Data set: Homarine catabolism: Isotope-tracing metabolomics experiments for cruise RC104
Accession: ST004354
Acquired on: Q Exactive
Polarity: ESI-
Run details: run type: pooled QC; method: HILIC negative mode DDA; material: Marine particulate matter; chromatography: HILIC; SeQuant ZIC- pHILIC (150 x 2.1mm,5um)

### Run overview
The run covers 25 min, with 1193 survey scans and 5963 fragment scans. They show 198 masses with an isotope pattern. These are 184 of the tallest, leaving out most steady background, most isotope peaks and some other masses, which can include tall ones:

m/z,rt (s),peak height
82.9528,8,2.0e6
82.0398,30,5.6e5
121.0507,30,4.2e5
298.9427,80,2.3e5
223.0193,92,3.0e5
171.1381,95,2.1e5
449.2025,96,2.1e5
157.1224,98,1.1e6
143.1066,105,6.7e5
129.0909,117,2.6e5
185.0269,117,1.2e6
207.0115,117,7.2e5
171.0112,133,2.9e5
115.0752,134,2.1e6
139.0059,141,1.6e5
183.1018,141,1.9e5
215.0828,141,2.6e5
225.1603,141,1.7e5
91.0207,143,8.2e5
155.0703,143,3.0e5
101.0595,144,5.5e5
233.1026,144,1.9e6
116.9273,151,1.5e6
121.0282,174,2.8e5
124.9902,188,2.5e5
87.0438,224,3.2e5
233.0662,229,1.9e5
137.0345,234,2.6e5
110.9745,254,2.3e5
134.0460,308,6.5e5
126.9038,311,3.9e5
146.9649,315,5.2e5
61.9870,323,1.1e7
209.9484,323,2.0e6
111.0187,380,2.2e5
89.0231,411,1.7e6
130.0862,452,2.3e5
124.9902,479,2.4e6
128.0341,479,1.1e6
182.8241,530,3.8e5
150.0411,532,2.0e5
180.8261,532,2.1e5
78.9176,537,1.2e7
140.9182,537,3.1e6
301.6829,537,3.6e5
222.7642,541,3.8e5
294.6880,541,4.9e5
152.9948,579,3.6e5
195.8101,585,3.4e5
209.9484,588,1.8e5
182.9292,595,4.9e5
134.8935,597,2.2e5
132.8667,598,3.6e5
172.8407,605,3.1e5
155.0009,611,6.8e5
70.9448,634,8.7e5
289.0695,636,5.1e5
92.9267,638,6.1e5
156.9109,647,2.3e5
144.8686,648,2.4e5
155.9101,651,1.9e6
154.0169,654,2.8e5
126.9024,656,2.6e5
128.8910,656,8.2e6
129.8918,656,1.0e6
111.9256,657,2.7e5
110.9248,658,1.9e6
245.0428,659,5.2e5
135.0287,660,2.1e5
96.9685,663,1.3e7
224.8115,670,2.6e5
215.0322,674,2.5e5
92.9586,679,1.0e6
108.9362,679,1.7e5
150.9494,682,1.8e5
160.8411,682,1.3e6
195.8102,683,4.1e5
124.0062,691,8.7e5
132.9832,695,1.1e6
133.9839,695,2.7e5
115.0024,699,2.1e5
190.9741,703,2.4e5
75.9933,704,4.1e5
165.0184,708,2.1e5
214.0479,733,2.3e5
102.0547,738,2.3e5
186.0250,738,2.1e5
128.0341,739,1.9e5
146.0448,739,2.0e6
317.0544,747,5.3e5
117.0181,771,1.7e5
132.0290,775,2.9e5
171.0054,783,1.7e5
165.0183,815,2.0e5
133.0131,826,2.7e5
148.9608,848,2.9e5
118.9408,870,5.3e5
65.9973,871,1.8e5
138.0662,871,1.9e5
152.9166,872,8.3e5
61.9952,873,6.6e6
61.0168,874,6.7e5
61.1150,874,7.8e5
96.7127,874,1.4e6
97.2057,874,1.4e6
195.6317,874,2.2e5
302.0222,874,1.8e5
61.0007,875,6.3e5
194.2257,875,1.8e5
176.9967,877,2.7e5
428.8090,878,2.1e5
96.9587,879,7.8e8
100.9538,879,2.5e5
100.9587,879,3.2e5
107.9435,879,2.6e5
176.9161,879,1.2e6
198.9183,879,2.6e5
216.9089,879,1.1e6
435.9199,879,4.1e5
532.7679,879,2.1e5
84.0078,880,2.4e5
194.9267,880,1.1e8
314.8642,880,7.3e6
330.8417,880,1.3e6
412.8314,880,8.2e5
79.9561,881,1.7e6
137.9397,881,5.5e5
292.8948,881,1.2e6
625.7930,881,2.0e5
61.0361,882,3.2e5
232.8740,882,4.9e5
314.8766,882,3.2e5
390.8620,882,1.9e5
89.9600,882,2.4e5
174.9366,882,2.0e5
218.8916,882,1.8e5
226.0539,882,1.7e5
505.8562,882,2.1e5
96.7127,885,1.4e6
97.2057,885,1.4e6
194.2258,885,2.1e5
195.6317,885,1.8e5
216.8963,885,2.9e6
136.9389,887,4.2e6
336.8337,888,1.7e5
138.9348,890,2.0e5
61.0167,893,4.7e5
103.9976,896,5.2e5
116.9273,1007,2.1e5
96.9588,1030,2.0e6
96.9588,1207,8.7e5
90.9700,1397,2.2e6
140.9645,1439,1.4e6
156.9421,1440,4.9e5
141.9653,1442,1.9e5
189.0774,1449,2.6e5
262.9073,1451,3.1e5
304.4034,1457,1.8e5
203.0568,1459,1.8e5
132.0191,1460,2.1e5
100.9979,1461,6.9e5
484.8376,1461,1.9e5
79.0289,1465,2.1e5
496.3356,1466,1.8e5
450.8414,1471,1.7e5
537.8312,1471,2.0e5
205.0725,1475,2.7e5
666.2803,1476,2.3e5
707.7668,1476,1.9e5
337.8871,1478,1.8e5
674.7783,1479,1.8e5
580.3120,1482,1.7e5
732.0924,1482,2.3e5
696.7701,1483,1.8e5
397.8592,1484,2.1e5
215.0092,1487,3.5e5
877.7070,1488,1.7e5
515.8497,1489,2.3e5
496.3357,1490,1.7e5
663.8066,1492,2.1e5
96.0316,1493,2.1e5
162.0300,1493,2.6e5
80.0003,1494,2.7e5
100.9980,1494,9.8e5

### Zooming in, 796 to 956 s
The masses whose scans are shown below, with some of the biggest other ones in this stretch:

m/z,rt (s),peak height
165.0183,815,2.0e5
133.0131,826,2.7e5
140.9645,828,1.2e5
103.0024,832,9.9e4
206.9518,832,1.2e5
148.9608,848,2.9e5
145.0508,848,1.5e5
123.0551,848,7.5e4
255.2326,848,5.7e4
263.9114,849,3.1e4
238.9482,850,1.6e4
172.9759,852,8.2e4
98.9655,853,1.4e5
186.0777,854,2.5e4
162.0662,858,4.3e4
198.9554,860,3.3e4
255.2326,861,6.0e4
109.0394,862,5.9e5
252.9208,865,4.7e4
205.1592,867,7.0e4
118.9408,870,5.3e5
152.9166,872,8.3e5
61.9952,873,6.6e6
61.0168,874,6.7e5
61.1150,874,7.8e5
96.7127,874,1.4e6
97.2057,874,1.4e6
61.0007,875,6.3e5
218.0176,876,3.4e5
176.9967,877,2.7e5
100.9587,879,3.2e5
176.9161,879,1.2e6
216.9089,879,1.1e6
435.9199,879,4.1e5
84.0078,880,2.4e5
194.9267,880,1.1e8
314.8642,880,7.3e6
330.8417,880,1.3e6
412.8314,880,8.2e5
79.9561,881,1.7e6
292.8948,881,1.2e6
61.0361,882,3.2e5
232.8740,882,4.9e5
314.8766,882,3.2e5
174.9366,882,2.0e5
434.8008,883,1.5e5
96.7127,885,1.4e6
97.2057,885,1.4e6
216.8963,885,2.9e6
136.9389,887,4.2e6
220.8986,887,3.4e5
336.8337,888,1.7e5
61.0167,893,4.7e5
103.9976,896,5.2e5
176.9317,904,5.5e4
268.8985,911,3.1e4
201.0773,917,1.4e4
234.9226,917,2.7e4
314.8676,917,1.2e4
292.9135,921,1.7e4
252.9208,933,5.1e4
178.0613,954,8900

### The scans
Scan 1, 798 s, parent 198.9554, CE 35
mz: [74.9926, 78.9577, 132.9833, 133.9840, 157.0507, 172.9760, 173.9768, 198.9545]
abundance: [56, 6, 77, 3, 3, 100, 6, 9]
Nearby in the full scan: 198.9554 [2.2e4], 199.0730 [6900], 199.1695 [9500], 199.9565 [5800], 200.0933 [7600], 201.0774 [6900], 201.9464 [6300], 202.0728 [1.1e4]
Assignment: Reads as inorganic or metal-containing ion.

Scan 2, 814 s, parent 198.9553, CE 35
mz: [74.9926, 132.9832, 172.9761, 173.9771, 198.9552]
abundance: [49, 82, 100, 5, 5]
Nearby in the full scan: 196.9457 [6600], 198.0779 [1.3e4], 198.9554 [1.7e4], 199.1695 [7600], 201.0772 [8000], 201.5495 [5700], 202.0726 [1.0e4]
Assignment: Reads as inorganic or metal-containing ion.

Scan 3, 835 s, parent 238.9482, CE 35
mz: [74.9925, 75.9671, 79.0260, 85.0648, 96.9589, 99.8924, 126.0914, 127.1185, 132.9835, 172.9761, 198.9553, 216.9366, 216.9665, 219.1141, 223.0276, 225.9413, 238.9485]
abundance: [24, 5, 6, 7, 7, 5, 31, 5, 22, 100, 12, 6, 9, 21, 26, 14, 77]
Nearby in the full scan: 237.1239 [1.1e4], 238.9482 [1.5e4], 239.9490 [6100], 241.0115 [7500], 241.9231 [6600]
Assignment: Reads as inorganic or metal-containing ion.

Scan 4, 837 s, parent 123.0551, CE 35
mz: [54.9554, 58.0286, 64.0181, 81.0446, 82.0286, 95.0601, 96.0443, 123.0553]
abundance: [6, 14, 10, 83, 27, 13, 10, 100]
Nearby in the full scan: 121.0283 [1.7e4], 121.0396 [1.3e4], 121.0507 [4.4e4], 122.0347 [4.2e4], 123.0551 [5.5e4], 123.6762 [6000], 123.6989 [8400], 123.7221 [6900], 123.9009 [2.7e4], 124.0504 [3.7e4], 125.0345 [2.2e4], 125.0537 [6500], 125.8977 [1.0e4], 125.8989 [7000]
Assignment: Precursor loses HCN to 96.0443, CO to 95.0601, C2H2O to 81.0446.

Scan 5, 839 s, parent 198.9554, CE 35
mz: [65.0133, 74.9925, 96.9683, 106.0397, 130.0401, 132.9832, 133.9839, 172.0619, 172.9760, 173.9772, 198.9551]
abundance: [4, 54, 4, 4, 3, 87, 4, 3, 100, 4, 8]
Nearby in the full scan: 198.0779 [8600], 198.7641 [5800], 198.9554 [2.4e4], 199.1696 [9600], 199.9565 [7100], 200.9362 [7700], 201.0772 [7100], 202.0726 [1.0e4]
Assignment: Reads as inorganic or metal-containing ion.

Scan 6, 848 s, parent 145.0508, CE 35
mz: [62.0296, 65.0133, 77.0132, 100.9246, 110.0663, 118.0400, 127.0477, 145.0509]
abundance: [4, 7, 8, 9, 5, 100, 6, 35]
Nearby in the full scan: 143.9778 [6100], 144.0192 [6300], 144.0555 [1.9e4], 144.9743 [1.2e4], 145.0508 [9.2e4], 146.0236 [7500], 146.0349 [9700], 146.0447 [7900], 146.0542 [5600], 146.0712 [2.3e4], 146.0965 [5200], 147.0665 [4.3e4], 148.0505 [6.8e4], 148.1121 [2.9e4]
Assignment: Tentative composition C6H9O4-. This scan alone may not settle the call. Much of the strong signal is not assigned to this ion.

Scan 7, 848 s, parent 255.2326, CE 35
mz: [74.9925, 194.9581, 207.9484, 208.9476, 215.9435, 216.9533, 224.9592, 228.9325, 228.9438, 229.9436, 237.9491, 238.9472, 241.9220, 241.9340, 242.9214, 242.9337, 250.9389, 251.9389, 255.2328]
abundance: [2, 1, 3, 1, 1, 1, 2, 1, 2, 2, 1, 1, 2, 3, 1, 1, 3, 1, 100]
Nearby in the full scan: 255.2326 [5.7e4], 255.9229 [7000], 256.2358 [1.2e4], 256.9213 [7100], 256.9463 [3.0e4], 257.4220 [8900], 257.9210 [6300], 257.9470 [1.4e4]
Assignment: Ion formula C16H31O2-; adduct and structure open.

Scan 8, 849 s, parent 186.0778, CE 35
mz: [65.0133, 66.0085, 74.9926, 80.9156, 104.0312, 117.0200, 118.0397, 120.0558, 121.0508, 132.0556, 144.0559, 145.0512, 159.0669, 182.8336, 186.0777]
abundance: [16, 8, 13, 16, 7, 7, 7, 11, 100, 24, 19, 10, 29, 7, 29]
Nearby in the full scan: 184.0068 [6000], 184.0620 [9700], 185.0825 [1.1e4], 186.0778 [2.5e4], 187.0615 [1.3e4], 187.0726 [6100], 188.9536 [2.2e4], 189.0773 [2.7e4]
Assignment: Tentative composition C9H8N5-. This scan alone may not settle the call.

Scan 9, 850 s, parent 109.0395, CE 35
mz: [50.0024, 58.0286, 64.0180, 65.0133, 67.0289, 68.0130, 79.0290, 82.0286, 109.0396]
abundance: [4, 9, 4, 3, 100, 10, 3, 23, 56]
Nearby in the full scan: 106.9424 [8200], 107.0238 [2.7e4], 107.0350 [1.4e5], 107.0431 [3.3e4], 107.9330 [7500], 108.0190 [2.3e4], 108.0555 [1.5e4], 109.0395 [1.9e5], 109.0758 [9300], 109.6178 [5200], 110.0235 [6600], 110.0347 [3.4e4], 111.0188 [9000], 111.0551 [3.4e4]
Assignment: Precursor loses HCN to 82.0286, C2H2O to 67.0289.

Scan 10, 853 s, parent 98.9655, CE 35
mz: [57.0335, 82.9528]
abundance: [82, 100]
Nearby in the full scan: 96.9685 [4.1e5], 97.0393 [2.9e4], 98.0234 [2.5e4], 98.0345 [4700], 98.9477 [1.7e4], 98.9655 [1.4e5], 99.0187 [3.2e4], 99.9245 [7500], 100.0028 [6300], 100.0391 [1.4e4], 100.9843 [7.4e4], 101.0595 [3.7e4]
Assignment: Reads as inorganic or metal-containing ion. This scan alone may not settle the call.

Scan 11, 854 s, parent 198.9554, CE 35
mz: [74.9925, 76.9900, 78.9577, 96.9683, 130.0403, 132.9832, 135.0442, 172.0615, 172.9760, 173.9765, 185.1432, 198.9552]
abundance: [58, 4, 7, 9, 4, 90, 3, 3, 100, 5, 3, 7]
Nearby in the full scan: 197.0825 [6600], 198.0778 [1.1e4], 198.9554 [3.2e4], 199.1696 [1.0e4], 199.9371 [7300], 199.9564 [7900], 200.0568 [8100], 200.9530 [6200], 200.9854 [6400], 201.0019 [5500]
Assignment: Reads as inorganic or metal-containing ion.

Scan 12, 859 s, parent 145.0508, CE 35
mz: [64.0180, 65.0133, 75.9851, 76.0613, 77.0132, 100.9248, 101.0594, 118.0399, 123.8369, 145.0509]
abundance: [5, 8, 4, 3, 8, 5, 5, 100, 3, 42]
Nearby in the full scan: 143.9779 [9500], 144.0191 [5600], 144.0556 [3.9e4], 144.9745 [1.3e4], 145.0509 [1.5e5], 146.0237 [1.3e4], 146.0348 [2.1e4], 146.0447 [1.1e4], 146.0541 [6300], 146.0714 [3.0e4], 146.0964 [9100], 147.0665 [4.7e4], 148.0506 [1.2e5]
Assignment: Tentative composition C6H9O4-. This scan alone may not settle the call. Much of the strong signal is not assigned to this ion.

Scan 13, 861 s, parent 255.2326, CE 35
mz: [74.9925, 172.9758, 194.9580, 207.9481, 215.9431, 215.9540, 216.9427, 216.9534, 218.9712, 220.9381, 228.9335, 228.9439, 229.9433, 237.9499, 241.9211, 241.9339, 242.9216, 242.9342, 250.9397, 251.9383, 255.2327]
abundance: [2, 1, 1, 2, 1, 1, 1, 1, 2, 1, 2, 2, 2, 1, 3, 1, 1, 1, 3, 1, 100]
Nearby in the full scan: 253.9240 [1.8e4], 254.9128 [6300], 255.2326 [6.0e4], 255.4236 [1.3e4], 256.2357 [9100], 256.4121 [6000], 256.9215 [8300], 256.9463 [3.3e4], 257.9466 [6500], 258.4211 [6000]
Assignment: Ion formula C16H31O2-; adduct and structure open.

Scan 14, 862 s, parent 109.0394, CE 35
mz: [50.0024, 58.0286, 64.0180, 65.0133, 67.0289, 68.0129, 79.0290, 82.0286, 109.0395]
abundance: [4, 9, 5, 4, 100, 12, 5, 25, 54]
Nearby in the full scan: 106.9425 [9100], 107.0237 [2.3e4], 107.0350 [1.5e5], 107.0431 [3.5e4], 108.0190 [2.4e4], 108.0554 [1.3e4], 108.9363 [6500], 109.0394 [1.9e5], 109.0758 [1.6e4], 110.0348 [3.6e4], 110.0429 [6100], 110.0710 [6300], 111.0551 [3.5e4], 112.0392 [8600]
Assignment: Precursor loses HCN to 82.0286, C2H2O to 67.0289.

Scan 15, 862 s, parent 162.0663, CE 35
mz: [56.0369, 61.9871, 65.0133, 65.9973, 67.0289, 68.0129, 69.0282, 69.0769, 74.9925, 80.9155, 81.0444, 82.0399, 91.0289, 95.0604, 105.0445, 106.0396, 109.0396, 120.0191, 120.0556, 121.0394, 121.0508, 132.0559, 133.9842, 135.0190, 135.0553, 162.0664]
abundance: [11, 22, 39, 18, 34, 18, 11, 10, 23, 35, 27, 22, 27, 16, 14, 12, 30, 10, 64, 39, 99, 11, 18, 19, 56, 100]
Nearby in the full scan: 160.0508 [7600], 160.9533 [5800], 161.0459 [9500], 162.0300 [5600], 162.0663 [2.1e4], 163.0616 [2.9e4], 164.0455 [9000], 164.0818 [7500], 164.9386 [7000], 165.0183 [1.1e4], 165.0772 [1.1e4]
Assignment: Precursor loses HCN to 135.0553, CH2O to 132.0559, C2H2O to 120.0556, C3H6 to 120.0191. By mass alone: 121.0508 C4H9O4-.

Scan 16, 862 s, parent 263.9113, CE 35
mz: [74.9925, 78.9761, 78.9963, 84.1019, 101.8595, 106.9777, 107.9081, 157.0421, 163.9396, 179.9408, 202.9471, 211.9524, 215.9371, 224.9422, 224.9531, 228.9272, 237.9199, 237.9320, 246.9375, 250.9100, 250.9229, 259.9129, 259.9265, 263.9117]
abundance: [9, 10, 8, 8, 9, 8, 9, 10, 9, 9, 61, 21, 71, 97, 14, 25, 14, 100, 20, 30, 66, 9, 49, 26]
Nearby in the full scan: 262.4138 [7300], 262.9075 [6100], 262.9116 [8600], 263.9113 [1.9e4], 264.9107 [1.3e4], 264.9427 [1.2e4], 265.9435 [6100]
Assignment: Reads as inorganic or metal-containing ion.

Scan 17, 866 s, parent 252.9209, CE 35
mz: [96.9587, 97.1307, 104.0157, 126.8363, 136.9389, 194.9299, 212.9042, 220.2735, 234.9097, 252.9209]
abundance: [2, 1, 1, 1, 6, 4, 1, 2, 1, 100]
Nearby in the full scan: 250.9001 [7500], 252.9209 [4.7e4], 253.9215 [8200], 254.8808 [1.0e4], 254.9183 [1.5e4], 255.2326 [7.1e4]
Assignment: Reads as inorganic or metal-containing ion.

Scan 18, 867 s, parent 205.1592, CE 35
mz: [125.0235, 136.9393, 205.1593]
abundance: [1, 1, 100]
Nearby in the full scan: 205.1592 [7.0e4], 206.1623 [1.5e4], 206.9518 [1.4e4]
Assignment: Tentative composition C14H21O-. This scan alone may not settle the call.

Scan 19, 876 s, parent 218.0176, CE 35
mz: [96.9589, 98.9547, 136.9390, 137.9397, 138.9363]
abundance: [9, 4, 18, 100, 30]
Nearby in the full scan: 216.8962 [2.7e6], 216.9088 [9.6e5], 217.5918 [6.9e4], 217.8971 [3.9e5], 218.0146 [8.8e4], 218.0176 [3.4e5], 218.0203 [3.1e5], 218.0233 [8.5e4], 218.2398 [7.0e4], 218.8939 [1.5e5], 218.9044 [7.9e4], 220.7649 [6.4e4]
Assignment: Reads as inorganic or metal-containing ion. The spectrum may be mixed.

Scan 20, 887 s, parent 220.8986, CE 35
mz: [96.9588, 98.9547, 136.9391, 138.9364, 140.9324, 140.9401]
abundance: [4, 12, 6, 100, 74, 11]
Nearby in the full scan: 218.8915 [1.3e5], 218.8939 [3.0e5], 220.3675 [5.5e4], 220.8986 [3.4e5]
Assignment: Reads as inorganic or metal-containing ion.

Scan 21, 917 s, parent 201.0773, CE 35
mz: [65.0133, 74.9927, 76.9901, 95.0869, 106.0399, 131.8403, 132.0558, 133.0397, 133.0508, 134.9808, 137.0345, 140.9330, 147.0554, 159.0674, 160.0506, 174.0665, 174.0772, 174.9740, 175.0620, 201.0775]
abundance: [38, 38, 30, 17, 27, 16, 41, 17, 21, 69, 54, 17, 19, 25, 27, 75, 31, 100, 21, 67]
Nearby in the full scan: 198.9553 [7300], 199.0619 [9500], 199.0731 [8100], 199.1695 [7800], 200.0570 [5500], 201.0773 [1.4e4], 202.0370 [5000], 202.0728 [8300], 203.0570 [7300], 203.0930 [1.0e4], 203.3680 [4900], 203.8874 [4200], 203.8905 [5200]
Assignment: Precursor loses HCN to 174.0665, C2H2O to 159.0674. By mass alone: 133.0508 C5H9O4-, 95.0869 C7H11-.

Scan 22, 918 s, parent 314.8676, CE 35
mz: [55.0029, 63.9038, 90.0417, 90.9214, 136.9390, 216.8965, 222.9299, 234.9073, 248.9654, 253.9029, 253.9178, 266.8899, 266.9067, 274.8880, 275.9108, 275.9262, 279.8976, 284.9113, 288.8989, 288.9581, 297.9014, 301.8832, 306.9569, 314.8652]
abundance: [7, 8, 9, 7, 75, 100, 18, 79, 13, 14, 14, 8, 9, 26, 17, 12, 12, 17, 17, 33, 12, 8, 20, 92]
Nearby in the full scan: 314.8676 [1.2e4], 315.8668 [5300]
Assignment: Reads as inorganic or metal-containing ion.

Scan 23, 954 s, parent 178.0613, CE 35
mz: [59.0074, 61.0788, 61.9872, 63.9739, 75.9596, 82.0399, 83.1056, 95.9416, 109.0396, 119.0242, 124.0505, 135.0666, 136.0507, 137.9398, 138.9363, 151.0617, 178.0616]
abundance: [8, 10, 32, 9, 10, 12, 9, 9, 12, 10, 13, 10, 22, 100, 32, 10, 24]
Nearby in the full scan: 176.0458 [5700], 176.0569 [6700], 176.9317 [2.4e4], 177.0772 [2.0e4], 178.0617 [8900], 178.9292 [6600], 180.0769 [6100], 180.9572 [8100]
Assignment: Precursor loses C2H2O to 136.0507.

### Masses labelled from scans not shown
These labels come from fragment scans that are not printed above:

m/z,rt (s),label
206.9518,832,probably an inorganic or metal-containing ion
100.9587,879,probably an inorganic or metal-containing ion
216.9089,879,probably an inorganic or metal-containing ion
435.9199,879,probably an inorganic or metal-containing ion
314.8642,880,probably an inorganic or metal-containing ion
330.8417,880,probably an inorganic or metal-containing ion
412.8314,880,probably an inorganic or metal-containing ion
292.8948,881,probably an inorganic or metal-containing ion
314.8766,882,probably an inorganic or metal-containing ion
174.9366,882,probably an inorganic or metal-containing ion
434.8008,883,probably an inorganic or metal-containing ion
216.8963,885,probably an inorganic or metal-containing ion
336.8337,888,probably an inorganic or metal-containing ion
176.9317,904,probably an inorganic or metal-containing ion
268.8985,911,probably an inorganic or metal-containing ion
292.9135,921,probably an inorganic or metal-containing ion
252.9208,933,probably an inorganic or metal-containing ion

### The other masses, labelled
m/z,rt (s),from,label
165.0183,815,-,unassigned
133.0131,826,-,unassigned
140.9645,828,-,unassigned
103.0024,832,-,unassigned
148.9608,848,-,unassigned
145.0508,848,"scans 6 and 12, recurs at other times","tentatively C6H9O4- (the spectrum may be mixed) (perhaps background, or a peak's tail)"
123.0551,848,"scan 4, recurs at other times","unassigned (perhaps background, or a peak's tail)"
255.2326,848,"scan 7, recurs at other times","probably C16H31O2- (perhaps background, or a peak's tail)"
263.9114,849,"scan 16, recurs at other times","probably an inorganic or metal-containing ion (perhaps background, or a peak's tail)"
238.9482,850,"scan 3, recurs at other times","probably an inorganic or metal-containing ion (perhaps background, or a peak's tail)"
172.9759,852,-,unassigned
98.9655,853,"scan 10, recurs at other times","probably an inorganic or metal-containing ion (perhaps background, or a peak's tail)"
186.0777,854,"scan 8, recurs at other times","tentatively C9H8N5- (perhaps background, or a peak's tail)"
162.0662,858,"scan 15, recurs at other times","unassigned (perhaps background, or a peak's tail)"
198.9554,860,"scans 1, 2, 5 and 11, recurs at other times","probably an inorganic or metal-containing ion (perhaps background, or a peak's tail)"
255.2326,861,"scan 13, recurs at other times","probably C16H31O2- (perhaps background, or a peak's tail)"
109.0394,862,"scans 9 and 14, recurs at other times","unassigned (perhaps background, or a peak's tail)"
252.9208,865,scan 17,probably an inorganic or metal-containing ion
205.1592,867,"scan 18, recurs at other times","tentatively C14H21O- (perhaps background, or a peak's tail)"
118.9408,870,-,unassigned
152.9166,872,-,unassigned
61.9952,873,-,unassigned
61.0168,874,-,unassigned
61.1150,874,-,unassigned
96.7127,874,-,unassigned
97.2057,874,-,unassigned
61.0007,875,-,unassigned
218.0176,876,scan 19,probably an inorganic or metal-containing ion
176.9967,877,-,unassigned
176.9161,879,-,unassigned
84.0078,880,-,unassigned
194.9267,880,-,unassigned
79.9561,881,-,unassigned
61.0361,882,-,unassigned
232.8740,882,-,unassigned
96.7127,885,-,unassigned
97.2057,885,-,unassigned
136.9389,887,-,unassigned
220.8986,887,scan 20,probably an inorganic or metal-containing ion
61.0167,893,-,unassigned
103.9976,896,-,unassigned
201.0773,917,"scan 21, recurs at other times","unassigned (perhaps background, or a peak's tail)"
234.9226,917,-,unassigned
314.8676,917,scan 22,probably an inorganic or metal-containing ion
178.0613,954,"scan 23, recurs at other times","unassigned (perhaps background, or a peak's tail)"